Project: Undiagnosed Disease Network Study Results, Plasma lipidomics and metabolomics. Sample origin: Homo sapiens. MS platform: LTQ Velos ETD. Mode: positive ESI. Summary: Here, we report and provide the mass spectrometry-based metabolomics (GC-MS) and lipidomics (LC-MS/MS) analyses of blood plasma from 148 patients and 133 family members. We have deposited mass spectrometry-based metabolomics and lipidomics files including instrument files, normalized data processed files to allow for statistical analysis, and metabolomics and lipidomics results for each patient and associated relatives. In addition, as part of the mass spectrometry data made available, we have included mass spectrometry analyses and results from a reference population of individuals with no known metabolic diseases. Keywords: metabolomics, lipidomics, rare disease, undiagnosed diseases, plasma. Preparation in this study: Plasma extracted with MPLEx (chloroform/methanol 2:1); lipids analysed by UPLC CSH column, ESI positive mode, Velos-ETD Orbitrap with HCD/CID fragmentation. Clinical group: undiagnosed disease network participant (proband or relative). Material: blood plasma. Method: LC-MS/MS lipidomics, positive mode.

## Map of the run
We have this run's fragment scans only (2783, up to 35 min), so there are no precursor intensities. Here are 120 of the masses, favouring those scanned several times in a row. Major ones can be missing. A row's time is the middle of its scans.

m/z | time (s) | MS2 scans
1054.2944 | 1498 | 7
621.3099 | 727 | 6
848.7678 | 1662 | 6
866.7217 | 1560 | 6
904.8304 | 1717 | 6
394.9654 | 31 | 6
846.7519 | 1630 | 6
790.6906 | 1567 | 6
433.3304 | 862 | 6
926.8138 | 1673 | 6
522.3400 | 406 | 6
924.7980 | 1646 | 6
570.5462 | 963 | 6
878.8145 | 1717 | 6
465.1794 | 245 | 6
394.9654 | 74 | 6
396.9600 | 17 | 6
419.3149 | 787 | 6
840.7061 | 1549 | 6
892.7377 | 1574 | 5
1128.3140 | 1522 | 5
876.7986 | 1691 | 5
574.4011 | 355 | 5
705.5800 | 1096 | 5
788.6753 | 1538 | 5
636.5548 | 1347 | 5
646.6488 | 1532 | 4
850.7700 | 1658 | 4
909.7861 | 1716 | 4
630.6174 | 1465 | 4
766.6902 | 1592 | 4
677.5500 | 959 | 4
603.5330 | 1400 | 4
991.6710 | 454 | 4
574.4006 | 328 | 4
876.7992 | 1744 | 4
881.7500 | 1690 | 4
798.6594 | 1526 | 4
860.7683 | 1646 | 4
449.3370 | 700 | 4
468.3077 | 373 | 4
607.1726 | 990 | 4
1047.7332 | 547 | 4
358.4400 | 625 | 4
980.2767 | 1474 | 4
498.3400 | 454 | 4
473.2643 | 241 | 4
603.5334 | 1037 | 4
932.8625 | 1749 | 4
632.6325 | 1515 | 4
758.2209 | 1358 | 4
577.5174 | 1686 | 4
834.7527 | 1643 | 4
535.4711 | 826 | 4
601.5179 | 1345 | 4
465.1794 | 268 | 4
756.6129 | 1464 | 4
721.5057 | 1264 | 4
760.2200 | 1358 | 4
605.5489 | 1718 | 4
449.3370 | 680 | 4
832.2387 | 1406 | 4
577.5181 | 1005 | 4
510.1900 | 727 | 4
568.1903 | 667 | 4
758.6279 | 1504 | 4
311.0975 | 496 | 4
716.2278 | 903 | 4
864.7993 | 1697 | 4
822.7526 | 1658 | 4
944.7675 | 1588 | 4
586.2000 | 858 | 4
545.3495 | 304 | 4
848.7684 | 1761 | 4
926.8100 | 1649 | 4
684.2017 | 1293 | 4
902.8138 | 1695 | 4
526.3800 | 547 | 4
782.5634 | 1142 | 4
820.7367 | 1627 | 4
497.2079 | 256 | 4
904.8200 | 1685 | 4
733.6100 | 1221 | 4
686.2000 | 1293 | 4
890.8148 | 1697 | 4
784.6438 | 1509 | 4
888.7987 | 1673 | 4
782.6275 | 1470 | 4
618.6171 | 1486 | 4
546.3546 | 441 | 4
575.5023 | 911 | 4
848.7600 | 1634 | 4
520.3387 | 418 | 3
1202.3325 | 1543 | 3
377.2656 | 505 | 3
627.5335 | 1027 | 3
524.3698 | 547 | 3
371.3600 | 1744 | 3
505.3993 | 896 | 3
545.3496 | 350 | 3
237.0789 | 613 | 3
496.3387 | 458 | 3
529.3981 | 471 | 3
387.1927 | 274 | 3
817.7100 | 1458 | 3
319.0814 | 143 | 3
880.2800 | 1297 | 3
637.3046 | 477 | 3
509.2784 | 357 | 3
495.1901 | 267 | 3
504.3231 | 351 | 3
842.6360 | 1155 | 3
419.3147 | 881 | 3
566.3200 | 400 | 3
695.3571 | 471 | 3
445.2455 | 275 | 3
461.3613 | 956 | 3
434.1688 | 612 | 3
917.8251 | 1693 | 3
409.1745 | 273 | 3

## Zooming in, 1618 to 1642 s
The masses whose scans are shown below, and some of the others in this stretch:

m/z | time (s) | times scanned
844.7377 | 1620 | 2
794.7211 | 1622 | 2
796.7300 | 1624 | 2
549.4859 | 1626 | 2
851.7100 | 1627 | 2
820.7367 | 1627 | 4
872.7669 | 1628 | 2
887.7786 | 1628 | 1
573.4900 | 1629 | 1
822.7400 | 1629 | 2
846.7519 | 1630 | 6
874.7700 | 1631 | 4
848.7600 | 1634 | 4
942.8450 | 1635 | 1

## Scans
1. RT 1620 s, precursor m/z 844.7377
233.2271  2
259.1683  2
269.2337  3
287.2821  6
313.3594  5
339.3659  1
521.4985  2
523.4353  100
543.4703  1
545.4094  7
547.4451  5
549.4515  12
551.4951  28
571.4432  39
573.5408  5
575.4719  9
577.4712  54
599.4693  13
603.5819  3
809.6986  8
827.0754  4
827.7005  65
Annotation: Best ion formula, uncertain: C53H98NO6+. Confidence 0.88.
Peak assignments: 523.4353 C32H59O5+ | 549.4515 C34H61O5+ | 577.4712 C35H63NO5+• | 809.6986 C53H93O5+ (loss of H2O + NH3)

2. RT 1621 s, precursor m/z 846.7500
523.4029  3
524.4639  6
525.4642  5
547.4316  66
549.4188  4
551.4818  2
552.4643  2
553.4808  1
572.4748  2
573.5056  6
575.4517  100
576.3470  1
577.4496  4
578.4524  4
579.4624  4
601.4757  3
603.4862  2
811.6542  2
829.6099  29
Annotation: Best ion formula, uncertain: C53H100NO6+. This scan alone may not settle the call.

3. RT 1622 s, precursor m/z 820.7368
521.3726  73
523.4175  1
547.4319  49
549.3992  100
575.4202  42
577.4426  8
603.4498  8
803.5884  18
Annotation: Best ion formula, uncertain: C51H98NO6+. Some main peaks are unassigned, so the spectrum may be mixed.

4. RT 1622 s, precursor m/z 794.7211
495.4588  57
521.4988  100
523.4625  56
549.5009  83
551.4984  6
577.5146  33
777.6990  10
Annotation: Best ion formula, uncertain: C49H96NO6+.

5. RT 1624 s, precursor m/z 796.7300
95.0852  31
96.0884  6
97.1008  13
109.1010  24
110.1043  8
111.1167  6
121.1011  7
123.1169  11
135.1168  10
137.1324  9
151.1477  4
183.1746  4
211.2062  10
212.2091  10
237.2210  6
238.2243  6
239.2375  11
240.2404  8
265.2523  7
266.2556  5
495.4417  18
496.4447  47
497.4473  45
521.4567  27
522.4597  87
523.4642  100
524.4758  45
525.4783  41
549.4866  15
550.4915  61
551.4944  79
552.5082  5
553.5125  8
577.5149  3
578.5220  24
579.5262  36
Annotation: Fragments with one fitting formula: 137.1324 C10H17+, 135.1168 C10H15+, 123.1169 C9H15+, 121.1011 C9H13+, 111.1167 C8H15+, 109.1010 C8H13+, 97.1008 C7H13+, 95.0852 C7H11+.

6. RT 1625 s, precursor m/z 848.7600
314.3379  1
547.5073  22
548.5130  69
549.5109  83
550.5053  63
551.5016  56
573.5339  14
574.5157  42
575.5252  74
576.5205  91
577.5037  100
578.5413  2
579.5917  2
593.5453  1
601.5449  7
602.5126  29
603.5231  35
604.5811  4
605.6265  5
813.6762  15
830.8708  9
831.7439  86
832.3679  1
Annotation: Best ion formula, uncertain: C53H100NO6+. The selected precursor is its M+2 isotope peak. Confidence 0.62.

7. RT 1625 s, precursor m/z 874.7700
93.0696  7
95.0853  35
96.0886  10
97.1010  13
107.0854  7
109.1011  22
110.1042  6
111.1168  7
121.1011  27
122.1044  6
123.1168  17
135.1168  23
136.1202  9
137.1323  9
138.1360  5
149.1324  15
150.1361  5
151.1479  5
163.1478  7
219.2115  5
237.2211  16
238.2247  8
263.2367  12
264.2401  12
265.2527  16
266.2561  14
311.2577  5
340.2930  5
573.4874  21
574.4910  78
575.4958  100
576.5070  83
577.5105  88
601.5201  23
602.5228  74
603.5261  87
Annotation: Fragments with one fitting formula: 163.1478 C12H19+, 151.1479 C11H19+, 149.1324 C11H17+, 137.1323 C10H17+, 135.1168 C10H15+, 123.1168 C9H15+, 121.1011 C9H13+, 111.1168 C8H15+, 109.1011 C8H13+, 107.0854 C8H11+, 97.1010 C7H13+, 95.0853 C7H11+, 93.0696 C7H9+.

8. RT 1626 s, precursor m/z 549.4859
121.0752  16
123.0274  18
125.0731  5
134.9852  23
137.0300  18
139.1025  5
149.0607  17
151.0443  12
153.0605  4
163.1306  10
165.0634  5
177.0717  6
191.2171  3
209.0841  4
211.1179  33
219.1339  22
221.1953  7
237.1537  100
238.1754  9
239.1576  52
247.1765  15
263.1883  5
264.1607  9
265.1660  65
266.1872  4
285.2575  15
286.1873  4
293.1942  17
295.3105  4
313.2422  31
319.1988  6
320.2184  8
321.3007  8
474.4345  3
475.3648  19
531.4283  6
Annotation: Composition C35H65O4+; not identified further. This scan alone may not settle the call. Some main peaks are unassigned, so the spectrum may be mixed.

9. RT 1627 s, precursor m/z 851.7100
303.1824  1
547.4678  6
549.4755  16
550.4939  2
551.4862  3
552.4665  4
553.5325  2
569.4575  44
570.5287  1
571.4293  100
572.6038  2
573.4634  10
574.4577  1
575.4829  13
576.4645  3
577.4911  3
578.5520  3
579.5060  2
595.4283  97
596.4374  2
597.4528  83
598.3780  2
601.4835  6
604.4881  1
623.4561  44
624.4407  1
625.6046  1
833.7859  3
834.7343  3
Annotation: Composition C53H96NaO6+; not identified further. This ion alone may not settle the call.

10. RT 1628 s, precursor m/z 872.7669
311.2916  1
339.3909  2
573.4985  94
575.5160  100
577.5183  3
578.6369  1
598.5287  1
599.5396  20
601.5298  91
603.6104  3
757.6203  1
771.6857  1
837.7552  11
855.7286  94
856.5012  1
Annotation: Composition C55H102NO6+; not identified further. This scan alone may not settle the call.

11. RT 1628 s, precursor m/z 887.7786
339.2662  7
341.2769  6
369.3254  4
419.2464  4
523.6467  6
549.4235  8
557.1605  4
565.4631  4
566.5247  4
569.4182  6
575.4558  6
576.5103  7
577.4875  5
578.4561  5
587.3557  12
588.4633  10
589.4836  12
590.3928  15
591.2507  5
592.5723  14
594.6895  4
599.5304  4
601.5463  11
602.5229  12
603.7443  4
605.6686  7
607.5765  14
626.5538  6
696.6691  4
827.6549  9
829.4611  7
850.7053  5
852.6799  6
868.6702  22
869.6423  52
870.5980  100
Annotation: Best ion formula, uncertain: C55H103N2O6+. This ion alone may not settle the call. Some main peaks are unassigned, so the spectrum may be mixed.

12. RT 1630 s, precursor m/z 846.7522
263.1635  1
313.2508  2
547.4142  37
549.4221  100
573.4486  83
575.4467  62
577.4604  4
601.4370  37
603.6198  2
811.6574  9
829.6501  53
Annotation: Composition C53H100NO6+; not identified further. This scan alone may not settle the call. Some main peaks are unassigned, so the spectrum may be mixed.

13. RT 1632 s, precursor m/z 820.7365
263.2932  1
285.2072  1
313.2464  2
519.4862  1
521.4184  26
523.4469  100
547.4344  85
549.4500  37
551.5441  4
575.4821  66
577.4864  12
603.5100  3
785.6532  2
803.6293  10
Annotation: Composition C51H98NO6+; not identified further. This scan alone may not settle the call. Some main peaks are unassigned, so the spectrum may be mixed.

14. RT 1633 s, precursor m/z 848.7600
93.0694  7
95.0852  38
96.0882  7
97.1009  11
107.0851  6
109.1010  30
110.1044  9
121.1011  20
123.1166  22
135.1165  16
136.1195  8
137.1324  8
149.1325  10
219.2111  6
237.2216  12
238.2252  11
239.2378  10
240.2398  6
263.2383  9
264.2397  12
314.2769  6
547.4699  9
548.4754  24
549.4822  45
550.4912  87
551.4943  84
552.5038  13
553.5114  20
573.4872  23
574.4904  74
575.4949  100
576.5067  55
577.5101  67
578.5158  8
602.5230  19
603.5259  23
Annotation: Composition C53H100NO6+; not identified further. The selected precursor is its M+2 isotope peak.

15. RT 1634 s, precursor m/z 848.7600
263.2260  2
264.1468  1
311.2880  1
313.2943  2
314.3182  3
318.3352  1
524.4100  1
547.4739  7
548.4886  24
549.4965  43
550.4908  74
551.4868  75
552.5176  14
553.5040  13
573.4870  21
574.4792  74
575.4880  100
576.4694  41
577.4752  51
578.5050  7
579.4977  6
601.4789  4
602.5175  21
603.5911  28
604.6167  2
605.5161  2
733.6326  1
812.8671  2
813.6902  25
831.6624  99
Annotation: Composition C53H100NO6+; not identified further. The selected precursor is its M+2 isotope peak.

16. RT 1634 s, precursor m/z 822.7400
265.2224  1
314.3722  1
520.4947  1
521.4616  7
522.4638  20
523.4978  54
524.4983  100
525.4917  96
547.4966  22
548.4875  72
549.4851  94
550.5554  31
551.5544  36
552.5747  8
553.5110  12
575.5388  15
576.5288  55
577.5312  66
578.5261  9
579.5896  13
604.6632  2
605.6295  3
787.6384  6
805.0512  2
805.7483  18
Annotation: Best ion formula, uncertain: C51H98NO6+. The selected precursor is its M+2 isotope peak.

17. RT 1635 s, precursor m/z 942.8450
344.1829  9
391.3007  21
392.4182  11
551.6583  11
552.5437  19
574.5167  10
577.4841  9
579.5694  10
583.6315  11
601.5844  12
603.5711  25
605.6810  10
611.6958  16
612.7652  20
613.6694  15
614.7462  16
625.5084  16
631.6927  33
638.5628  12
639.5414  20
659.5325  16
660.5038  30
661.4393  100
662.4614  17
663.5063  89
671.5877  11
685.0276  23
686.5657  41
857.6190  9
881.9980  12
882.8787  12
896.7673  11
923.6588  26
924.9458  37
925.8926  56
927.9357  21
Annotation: Best ion formula, uncertain: C60H112NO6+.

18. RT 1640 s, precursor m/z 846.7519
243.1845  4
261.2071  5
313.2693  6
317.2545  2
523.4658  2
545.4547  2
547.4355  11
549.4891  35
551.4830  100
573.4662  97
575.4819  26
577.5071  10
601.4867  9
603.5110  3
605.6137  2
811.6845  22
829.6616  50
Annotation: Best ion formula, uncertain: C53H100NO6+. Some main peaks are unassigned, so the spectrum may be mixed.

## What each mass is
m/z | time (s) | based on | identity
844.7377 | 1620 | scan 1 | tentatively C53H98NO6+
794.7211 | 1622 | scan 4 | tentatively C49H96NO6+
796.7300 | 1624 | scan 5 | unassigned
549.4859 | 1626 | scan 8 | probably C35H65O4+ (the spectrum may be mixed)
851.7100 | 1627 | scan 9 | probably C53H96NaO6+
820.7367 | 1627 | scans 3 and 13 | tentatively C51H98NO6+ (the spectrum may be mixed)
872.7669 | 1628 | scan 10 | probably C55H102NO6+
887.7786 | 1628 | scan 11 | tentatively C55H103N2O6+ (the spectrum may be mixed)
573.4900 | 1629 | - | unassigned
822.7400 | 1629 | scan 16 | perhaps an isotope peak of C51H98NO6+
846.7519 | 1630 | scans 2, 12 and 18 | tentatively C53H100NO6+
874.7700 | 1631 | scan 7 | unassigned
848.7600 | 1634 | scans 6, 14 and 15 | perhaps an isotope peak of C53H100NO6+
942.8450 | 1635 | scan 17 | tentatively C60H112NO6+